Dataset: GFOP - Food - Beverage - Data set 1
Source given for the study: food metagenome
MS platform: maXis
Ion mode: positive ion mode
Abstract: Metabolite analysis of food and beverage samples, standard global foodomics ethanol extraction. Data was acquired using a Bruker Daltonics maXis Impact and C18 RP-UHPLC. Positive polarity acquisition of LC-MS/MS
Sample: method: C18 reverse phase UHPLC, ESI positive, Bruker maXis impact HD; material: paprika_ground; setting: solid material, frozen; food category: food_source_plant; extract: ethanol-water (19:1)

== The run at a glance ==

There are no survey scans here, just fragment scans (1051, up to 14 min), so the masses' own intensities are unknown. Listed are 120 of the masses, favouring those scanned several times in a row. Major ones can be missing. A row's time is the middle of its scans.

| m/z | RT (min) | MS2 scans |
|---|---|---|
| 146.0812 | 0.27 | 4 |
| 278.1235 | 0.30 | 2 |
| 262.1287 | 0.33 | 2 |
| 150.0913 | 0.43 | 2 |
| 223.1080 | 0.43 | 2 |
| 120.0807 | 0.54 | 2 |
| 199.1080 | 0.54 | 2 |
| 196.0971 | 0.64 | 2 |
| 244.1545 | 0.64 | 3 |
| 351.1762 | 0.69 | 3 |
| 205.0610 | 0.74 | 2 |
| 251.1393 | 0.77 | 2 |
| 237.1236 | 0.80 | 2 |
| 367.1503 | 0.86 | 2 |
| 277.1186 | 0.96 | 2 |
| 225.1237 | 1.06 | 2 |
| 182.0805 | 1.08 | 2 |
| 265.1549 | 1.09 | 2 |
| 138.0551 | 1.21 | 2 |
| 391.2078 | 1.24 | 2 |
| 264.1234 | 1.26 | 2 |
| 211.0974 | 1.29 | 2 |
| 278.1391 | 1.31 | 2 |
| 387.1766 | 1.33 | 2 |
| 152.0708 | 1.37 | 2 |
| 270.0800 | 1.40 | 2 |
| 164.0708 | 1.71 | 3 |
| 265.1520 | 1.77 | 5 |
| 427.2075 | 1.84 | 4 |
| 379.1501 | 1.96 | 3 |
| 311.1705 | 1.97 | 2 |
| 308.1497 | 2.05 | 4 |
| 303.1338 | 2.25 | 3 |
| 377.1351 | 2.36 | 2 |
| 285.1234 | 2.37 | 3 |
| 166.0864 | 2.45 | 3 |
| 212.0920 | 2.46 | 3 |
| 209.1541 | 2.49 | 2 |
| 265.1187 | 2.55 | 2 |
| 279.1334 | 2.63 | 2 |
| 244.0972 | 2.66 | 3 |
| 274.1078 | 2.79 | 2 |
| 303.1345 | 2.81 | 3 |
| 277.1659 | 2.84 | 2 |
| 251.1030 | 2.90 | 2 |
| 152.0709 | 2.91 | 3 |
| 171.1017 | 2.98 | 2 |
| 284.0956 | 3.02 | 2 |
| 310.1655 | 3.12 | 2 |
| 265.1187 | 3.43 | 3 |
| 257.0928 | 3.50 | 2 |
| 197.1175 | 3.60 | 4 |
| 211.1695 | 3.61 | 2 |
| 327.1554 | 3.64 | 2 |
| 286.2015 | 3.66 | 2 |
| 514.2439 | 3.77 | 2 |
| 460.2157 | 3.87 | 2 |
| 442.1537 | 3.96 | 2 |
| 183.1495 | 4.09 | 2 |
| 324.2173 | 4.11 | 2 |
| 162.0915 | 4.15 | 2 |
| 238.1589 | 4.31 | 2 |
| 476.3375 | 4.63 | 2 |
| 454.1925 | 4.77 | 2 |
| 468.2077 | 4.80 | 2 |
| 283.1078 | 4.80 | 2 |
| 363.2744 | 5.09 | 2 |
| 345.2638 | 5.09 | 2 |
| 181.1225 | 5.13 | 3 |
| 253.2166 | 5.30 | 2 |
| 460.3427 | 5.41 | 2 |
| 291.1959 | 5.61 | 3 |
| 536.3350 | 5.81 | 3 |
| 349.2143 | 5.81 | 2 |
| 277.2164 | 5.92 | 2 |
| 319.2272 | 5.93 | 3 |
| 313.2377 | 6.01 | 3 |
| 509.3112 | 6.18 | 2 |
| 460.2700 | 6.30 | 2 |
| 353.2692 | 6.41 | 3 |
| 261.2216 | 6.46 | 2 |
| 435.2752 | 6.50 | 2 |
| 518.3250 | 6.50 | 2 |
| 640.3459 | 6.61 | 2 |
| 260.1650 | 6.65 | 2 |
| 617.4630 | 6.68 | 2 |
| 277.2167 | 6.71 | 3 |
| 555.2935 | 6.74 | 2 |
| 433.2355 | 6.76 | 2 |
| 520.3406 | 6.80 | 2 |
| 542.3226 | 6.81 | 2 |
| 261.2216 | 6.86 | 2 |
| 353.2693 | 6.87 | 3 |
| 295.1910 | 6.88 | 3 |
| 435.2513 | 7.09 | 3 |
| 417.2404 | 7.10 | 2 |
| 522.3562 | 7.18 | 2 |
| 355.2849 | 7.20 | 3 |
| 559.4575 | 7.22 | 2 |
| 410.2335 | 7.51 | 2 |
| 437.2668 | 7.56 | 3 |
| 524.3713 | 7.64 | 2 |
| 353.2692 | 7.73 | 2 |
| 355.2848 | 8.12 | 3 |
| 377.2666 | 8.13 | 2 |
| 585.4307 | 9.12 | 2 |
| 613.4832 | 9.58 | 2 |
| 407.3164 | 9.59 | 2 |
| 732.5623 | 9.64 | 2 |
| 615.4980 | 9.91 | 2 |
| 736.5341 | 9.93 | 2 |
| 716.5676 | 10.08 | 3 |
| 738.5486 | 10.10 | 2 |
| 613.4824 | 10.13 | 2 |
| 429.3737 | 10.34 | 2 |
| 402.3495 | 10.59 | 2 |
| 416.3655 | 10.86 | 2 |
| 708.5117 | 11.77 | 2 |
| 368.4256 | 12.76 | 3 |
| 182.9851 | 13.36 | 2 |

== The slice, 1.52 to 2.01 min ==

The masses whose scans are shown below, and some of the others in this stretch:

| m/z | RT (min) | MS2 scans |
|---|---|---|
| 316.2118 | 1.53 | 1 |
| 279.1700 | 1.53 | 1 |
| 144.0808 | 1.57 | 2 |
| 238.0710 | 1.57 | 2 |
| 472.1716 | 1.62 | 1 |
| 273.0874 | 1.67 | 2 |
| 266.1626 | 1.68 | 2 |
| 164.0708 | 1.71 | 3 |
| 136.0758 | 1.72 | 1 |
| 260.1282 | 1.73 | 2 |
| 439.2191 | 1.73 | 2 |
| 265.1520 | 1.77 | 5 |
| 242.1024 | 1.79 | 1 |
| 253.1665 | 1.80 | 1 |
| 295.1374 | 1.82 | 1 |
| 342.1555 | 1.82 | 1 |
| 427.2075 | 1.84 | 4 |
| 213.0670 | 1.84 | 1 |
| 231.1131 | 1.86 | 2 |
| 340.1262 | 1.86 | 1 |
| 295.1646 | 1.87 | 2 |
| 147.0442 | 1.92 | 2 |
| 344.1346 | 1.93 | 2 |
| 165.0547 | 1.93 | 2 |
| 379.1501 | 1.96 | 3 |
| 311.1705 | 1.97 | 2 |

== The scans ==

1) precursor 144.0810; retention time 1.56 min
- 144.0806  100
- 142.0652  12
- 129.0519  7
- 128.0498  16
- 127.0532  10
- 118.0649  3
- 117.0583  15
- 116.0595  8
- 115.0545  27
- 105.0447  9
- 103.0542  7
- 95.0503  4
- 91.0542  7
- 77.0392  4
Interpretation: The ion is C10H10N+. Confidence 1.00.
Annotated peaks: 77.0392 = C6H5+ (C4H5N lost) | 91.0542 = C7H7+ (C3H3N lost) | 103.0542 = C8H7+ (C2H3N lost) | 115.0545 = C9H7+ (CH3N lost) | 117.0583 = C8H7N+• | 118.0649 = C8H8N+ (C2H2 lost) | 128.0498 = C9H6N+ (CH4 lost) | 144.0806 = C10H10N+ (precursor)

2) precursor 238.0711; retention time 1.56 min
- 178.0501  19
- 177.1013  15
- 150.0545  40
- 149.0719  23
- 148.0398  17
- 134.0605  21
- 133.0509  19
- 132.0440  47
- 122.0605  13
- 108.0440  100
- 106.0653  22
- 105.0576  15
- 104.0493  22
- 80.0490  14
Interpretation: Likely formula C11H11NO5 ([M+H]+, ion C11H12NO5+). Confidence 0.77.
Annotated peaks: 80.0490 = C5H6N+ | 104.0493 = C7H6N+ | 105.0576 = C7H7N+• | 106.0653 = C7H8N+ | 108.0440 = C6H6NO+ | 122.0605 = C7H8NO+ | 132.0440 = C8H6NO+ | 134.0605 = C8H8NO+ | 148.0398 = C8H6NO2+ (C3H6O3 lost) | 150.0545 = C8H8NO2+ (C3H4O3 lost) | 178.0501 = C9H8NO3+ (C2H4O2 lost)

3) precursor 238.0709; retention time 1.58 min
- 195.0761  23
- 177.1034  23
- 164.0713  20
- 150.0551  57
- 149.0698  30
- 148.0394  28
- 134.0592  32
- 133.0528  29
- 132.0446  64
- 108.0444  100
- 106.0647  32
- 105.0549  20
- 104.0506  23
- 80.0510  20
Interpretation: Likely formula C11H11NO5 ([M+H]+, ion C11H12NO5+). Confidence 0.76.
Annotated peaks: 106.0647 = C7H8N+ | 108.0444 = C6H6NO+ | 132.0446 = C8H6NO+ | 133.0528 = C8H7NO+• | 134.0592 = C8H8NO+ | 148.0394 = C8H6NO2+ (C3H6O3 lost) | 150.0551 = C8H8NO2+ (C3H4O3 lost) | 164.0713 = C9H10NO2+ (C2H2O3 lost)

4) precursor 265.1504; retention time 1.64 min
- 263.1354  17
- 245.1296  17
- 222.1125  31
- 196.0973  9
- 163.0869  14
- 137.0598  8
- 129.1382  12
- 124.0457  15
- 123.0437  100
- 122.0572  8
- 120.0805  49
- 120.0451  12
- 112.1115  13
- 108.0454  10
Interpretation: Fragments with one fitting formula: 129.1382 C7H17N2+.

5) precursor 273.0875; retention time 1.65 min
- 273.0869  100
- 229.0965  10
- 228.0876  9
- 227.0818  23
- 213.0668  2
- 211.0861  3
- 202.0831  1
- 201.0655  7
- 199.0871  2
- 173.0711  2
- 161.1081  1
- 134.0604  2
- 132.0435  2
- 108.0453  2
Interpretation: Likely formula C14H12N2O4 ([M+H]+, ion C14H13N2O4+). Confidence 0.86.
Annotated peaks: 108.0453 = C6H6NO+ | 132.0435 = C8H6NO+ | 134.0604 = C8H8NO+ | 173.0711 = C10H9N2O+ | 199.0871 = C12H11N2O+ (C2H2O3 lost) | 201.0655 = C11H9N2O2+ (C3H4O2 lost) | 211.0861 = C13H11N2O+ (CH2O3 lost) | 213.0668 = C12H9N2O2+ (C2H4O2 lost) | 227.0818 = C13H11N2O2+ (CH2O2 lost) | 229.0965 = C13H13N2O2+ (CO2 lost) | 273.0869 = C14H13N2O4+ (precursor)

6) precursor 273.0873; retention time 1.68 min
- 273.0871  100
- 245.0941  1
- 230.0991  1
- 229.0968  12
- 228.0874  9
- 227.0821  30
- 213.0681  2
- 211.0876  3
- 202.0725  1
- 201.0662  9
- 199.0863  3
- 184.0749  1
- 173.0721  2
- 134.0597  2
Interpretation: Likely formula C14H12N2O4 ([M+H]+, ion C14H13N2O4+). Confidence 0.87.
Annotated peaks: 134.0597 = C8H8NO+ | 199.0863 = C12H11N2O+ (C2H2O3 lost) | 201.0662 = C11H9N2O2+ (C3H4O2 lost) | 211.0876 = C13H11N2O+ (CH2O3 lost) | 227.0821 = C13H11N2O2+ (CH2O2 lost) | 229.0968 = C13H13N2O2+ (CO2 lost) | 273.0871 = C14H13N2O4+ (precursor)

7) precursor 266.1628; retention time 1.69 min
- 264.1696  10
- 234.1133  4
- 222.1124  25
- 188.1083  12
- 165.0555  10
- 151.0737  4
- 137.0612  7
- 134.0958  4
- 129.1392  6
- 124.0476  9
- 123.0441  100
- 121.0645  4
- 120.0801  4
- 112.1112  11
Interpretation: Fragments with one fitting formula: 129.1392 C7H17N2+.

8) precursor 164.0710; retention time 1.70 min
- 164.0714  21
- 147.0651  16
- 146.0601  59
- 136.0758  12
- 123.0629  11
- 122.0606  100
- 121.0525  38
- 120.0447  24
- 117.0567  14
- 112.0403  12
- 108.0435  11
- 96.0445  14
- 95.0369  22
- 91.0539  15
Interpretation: Likely formula C9H9NO2 ([M+H]+, ion C9H10NO2+). Confidence 0.94.
Possible structures for C9H9NO2 [M+H]+ (probability): 4-(3-hydroxy-2-pyridinyl)but-3-en-2-one, CC(=O)C=Cc1ncccc1O, p=18% | something else, p=82%
Annotated peaks: 91.0539 = C7H7+ (C2H3NO2 lost) | 95.0369 = C5H5NO+• | 96.0445 = C5H6NO+ (C4H4O lost) | 108.0435 = C6H6NO+ (C3H4O lost) | 112.0403 = C5H6NO2+ (C4H4 lost) | 117.0567 = C8H7N+• | 120.0447 = C7H6NO+ (C2H4O lost) | 121.0525 = C7H7NO+• | 122.0606 = C7H8NO+ (C2H2O lost) | 136.0758 = C8H10NO+ (CO lost) | 146.0601 = C9H8NO+ (H2O lost) | 164.0714 = C9H10NO2+ (precursor)

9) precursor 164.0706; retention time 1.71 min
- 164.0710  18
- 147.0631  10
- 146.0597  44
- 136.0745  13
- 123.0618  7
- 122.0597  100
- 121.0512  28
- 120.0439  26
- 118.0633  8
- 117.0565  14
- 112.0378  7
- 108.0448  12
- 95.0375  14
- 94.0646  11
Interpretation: Likely formula C9H9NO2 ([M+H]+, ion C9H10NO2+). Confidence 0.94.
Possible structures for C9H9NO2 [M+H]+ (probability): 4-(3-hydroxy-2-pyridinyl)but-3-en-2-one, CC(=O)C=Cc1ncccc1O, p=18% | something else, p=82%
Annotated peaks: 94.0646 = C6H8N+ (C3H2O2 lost) | 95.0375 = C5H5NO+• | 108.0448 = C6H6NO+ (C3H4O lost) | 117.0565 = C8H7N+• | 120.0439 = C7H6NO+ (C2H4O lost) | 122.0597 = C7H8NO+ (C2H2O lost) | 146.0597 = C9H8NO+ (H2O lost) | 164.0710 = C9H10NO2+ (precursor)

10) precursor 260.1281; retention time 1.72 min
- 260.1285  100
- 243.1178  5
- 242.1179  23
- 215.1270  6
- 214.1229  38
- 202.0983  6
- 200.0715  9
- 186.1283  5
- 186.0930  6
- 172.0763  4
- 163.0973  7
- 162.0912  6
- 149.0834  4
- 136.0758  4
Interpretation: Likely formula C15H17NO3 ([M+H]+, ion C15H18NO3+). Confidence 0.91.
Annotated peaks: 136.0758 = C8H10NO+ | 162.0912 = C10H12NO+ (C5H6O2 lost) | 172.0763 = C11H10NO+ (C4H8O2 lost) | 186.1283 = C13H16N+ (C2H2O3 lost) | 200.0715 = C12H10NO2+ (C3H8O lost) | 202.0983 = C13H14O2+• | 214.1229 = C14H16NO+ (CH2O2 lost) | 242.1179 = C15H16NO2+ (H2O lost) | 260.1285 = C15H18NO3+ (precursor)

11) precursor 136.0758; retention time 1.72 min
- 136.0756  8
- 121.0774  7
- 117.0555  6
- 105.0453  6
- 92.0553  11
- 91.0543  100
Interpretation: The ion is C8H10NO+. Confidence 1.00.
Annotated peaks: 91.0543 = C7H7+ (CH3NO lost) | 136.0756 = C8H10NO+ (precursor)

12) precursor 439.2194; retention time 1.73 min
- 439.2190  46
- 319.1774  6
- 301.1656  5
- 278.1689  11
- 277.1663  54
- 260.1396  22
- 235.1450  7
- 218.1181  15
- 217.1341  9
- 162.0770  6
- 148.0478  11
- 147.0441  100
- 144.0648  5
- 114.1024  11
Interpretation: Likely formula C20H30N4O7 ([M+H]+, ion C20H31N4O7+). Confidence 0.99.
Possible structures for C20H30N4O7 [M+H]+ (probability): N=C(NCCCCNC(=O)C=Cc1ccc(O)cc1)NC1OC(CO)C(O)C(O)C1O (in silico), p=15% | something else, p=85%
Annotated peaks: 114.1024 = C5H12N3+ | 144.0648 = C6H10NO3+ | 147.0441 = C9H7O2+ | 162.0770 = C6H12NO4+ | 217.1341 = C13H17N2O+ | 218.1181 = C13H16NO2+ | 235.1450 = C13H19N2O2+ | 260.1396 = C14H18N3O2+ | 277.1663 = C14H21N4O2+ | 319.1774 = C16H23N4O3+ | 439.2190 = C20H31N4O7+ (precursor)

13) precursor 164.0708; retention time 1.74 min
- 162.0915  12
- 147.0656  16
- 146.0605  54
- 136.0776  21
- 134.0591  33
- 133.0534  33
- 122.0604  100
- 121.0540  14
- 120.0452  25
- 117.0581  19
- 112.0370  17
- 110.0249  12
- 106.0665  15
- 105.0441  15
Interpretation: Ion formula probably C9H10NO2+. This ion alone may not settle the call. Confidence 0.90.

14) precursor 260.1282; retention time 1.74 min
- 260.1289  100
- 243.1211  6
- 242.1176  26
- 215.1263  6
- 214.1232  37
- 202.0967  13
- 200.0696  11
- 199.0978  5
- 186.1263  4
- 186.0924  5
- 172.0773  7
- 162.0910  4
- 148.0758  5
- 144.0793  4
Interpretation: Likely formula C15H17NO3 ([M+H]+, ion C15H18NO3+). This scan alone may not settle the call. Confidence 0.70.
Annotated peaks: 148.0758 = C9H10NO+ | 162.0910 = C10H12NO+ (C5H6O2 lost) | 186.0924 = C12H12NO+ (C3H6O2 lost) | 214.1232 = C14H16NO+ (CH2O2 lost) | 242.1176 = C15H16NO2+ (H2O lost) | 260.1289 = C15H18NO3+ (precursor)

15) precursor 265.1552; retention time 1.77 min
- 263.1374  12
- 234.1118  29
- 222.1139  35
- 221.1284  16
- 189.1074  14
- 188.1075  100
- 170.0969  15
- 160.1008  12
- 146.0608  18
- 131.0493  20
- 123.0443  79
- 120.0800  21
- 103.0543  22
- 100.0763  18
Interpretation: [M+H]+ of C14H20N2O3, probably 2-[4-(methylamino)butanoylamino]-3-phenylpropanoic acid, CNCCCC(=O)NC(Cc1ccccc1)C(=O)O. Confidence 0.70.
Possible structures for C14H20N2O3 [M+H]+ (probability): 2-[4-(methylamino)butanoylamino]-3-phenylpropanoic acid, CNCCCC(=O)NC(Cc1ccccc1)C(=O)O, p=70% | something else, p=30%
Annotated peaks: 100.0763 = C5H10NO+ from *C(=O)CCCNC | 103.0543 = C8H7+ | 120.0800 = C8H10N+ phenylalanine immonium | 123.0443 = C7H7O2+ | 131.0493 = C9H7O+ | 146.0608 = C9H8NO+ | 170.0969 = C12H12N+ | 188.1075 = C12H14NO+ (C2H7NO2 lost) | 221.1284 = C12H17N2O2+ (C2H4O lost) | 234.1118 = C13H16NO3+ (CH5N lost)

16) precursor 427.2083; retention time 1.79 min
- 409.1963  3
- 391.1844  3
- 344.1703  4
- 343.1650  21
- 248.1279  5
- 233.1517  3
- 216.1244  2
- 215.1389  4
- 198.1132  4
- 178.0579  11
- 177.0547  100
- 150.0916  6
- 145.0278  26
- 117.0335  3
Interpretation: Likely formula C20H30N2O8 ([M+H]+, ion C20H31N2O8+). Confidence 0.95.
Possible structures for C20H30N2O8 [M+H]+ (probability): COc1cc(C=CC(=O)NCCCCNCC(=O)C(O)C(O)C(O)CO)ccc1O (in silico), p=21% | something else, p=79%
Annotated peaks: 145.0278 = C9H5O2+ | 150.0916 = C9H12NO+ | 177.0547 = C10H9O3+ | 198.1132 = C10H16NO3+ | 248.1279 = C14H18NO3+ | 343.1650 = C19H23N2O4+

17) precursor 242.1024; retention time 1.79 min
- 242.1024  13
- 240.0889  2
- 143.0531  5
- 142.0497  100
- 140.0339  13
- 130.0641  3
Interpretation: The ion is C11H16NO5+. Confidence 0.97.
Annotated peaks: 140.0339 = C6H6NO3+ | 142.0497 = C6H8NO3+ | 242.1024 = C11H16NO5+ (precursor)

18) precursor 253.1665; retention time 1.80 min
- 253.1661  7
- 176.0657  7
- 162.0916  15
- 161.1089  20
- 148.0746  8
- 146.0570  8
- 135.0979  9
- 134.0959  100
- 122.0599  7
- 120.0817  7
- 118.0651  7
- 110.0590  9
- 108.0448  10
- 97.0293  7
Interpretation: Fragments with one fitting formula: 134.0959 C9H12N+, 122.0599 C7H8NO+, 118.0651 C8H8N+, 108.0448 C6H6NO+.

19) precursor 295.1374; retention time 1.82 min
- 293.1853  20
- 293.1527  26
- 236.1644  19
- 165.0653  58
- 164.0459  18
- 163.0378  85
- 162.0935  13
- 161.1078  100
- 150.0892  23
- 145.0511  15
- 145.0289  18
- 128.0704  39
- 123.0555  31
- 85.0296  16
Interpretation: Fragments with one fitting formula: 128.0704 C6H10NO2+, 123.0555 C6H7N2O+.

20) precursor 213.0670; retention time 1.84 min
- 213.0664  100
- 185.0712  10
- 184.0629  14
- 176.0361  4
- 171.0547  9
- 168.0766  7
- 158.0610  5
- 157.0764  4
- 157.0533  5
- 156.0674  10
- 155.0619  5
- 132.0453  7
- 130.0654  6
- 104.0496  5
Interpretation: Neutral losses: CO to 185.0712. Fragments with one fitting formula: 157.0764 C10H9N2+, 130.0654 C9H8N+, 104.0496 C7H6N+. Commonly read as 130.0654 (indole methylene), though other structures fit.

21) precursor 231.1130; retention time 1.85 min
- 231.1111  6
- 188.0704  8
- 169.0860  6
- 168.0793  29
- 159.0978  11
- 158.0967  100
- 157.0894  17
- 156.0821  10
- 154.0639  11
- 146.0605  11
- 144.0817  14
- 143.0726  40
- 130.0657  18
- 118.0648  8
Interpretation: Tetrahydroharman-3-carboxylic acid, C13H14N2O2, [M+H]+, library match (level 2). SMILES CC1NC(C(=O)O)Cc2c1[nH]c1ccccc21.
Annotated peaks: 118.0648 = C8H8N+ | 130.0657 = C9H8N+ indolylmethyl (quinolinium) | 143.0726 = C10H9N+• | 144.0817 = C10H10N+ (C3H5NO2 lost) | 146.0605 = C9H8NO+ (C4H7NO lost) | 157.0894 = C11H11N+• | 158.0967 = C11H12N+ (C2H3NO2 lost) | 188.0704 = C11H10NO2+ (C2H5N lost) | 231.1111 = C13H15N2O2+ (precursor)

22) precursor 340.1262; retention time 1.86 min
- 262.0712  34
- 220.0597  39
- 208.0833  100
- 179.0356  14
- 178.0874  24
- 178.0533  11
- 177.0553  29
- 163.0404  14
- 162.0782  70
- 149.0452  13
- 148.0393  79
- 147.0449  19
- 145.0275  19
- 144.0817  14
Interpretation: Neutral losses: C5H8O4 to 208.0833.

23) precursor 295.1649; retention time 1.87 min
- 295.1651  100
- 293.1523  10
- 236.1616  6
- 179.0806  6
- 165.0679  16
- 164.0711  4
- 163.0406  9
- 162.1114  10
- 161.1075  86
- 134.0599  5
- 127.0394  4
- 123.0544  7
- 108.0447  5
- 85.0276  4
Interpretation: Fragments with one fitting formula: 161.1075 C10H13N2+, 108.0447 C6H6NO+. Ranked ion formulas (unconfirmed): C15H23N2O4+, score 0.15.

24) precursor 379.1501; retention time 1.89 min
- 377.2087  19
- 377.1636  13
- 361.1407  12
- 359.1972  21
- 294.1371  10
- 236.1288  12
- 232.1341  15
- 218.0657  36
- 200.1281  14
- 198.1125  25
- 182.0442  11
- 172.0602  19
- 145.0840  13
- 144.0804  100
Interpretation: Ion formula probably C18H23N2O7+. Confidence 0.77.
Annotated peaks: 144.0804 = C10H10N+ | 172.0602 = C7H10NO4+ | 182.0442 = C8H8NO4+ | 198.1125 = C10H16NO3+ | 200.1281 = C10H18NO3+ | 218.0657 = C8H12NO6+ | 232.1341 = C14H18NO2+ | 236.1288 = C13H18NO3+ | 361.1407 = C18H21N2O6+ (H2O lost)

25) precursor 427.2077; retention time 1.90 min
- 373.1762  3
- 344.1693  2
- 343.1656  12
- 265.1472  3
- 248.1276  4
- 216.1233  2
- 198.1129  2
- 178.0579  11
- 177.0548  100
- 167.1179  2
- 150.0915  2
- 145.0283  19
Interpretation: Likely formula C20H30N2O8 ([M+H]+, ion C20H31N2O8+). Confidence 0.95.
Possible structures for C20H30N2O8 [M+H]+ (probability): COc1cc(C=CC(=O)NCCCCNCC(=O)C(O)C(O)C(O)CO)ccc1O (in silico), p=21% | something else, p=79%
Annotated peaks: 145.0283 = C9H5O2+ | 177.0548 = C10H9O3+ | 343.1656 = C19H23N2O4+

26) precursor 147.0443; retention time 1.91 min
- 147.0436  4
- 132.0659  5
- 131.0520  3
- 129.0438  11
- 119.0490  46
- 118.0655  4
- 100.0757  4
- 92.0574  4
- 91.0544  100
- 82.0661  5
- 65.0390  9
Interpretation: The ion is C9H7O2+. Confidence 1.00.
Annotated peaks: 65.0390 = C5H5+ (C4H2O2 lost) | 91.0544 = C7H7+ (C2O2 lost) | 119.0490 = C8H7O+ (CO lost) | 147.0436 = C9H7O2+ (precursor)

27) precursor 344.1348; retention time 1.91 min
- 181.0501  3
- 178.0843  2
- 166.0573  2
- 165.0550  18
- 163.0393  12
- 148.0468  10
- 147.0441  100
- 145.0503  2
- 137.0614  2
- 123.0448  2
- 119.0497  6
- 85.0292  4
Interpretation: Tentatively Coumaroyl Hexoside, O=C(C=Cc1ccc(O)cc1)OC1OC(CO)C(O)C(O)C1O or a related isomer (C15H18O8, [M+NH4]+). Confidence 0.56.
Annotated peaks: 85.0292 = C4H5O2+ | 119.0497 = C8H7O+ | 147.0441 = C9H7O2+ | 163.0393 = C9H7O3+ | 165.0550 = C9H9O3+

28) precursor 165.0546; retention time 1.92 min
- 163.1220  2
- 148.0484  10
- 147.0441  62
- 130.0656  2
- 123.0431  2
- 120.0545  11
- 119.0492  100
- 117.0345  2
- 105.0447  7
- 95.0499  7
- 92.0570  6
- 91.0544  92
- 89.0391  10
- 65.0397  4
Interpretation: The ion is C9H9O3+. Confidence 1.00.
Annotated peaks: 89.0391 = C7H5+ (C2H4O3 lost) | 91.0544 = C7H7+ (C2H2O3 lost) | 95.0499 = C6H7O+ (C3H2O2 lost) | 119.0492 = C8H7O+ (CH2O2 lost) | 147.0441 = C9H7O2+ (H2O lost)

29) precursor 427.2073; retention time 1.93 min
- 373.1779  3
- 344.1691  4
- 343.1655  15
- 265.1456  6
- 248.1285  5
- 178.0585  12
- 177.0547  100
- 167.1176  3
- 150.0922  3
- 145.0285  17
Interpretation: Likely formula C20H30N2O8 ([M+H]+, ion C20H31N2O8+). Confidence 0.95. Class: Cinnamic acids and derivatives.
Possible structures for C20H30N2O8 [M+H]+ (probability): COc1cc(C=CC(=O)NCCCCNCC(=O)C(O)C(O)C(O)CO)ccc1O (in silico), p=21% | something else, p=79%
Annotated peaks: 145.0285 = C9H5O2+ | 177.0547 = C10H9O3+ | 248.1285 = C14H18NO3+ | 343.1655 = C19H23N2O4+

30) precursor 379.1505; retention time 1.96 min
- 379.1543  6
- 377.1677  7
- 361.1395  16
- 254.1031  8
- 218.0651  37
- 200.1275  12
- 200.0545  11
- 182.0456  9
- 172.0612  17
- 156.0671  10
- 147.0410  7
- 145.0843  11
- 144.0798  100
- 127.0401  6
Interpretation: Likely formula C18H22N2O7 ([M+H]+, ion C18H23N2O7+).

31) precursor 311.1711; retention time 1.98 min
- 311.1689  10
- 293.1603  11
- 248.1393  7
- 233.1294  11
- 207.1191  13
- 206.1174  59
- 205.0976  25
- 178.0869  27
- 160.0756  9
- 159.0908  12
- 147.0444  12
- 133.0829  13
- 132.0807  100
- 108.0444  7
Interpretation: Neutral losses: H2O to 293.1603. Ranked ion formulas (unconfirmed): C14H23N4O4+, score 0.61. The first would be C14H22N4O4 as [M+H]+. Assuming C14H23N4O4+: peaks explained: 293.1603 C14H21N4O3+, 248.1393 C13H18N3O2+, 233.1294 C13H17N2O2+, 206.1174 C12H16NO2+, 205.0976 C11H13N2O2+, 178.0869 C10H12NO2+, 160.0756 C10H10NO+, 159.0908 C10H11N2+, 147.0444 C9H7O2+, 132.0807 C9H10N+, 108.0444 C6H6NO+.

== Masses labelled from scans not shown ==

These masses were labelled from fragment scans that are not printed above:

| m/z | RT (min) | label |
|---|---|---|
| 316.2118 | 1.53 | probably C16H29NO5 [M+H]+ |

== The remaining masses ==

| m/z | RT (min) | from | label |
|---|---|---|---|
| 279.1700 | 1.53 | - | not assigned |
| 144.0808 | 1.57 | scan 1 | C10H10N+ |
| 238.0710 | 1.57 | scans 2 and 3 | probably C11H11NO5 [M+H]+ |
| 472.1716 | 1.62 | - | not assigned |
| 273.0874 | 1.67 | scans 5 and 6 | probably C14H12N2O4 [M+H]+ |
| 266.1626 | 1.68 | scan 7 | not assigned |
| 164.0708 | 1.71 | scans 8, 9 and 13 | probably C9H9NO2 [M+H]+ |
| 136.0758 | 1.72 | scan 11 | C8H10NO+ |
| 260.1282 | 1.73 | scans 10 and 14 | probably C15H17NO3 [M+H]+ |
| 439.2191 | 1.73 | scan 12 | probably C20H30N4O7 [M+H]+ |
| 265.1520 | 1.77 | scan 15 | likely 2-[4-(methylamino)butanoylamino]-3-phenylpropanoic acid, C14H20N2O3 [M+H]+ |
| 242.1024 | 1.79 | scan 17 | C11H16NO5+ |
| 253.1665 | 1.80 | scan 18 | not assigned |
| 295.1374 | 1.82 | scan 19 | not assigned |
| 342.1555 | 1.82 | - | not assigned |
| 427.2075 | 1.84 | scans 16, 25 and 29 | probably C20H30N2O8 [M+H]+ |
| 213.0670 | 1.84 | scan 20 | not assigned |
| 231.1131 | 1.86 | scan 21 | putatively Tetrahydroharman-3-carboxylic acid, C13H14N2O2 [M+H]+ |
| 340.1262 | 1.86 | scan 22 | not assigned |
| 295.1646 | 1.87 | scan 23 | not assigned |
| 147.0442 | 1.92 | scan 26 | C9H7O2+ |
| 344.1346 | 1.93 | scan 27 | tentatively Coumaroyl Hexoside or an isomer, C15H18O8 [M+NH4]+ |
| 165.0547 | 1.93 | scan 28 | C9H9O3+ |
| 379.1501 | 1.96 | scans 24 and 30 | probably C18H22N2O7 [M+H]+ |
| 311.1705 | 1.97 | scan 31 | not assigned |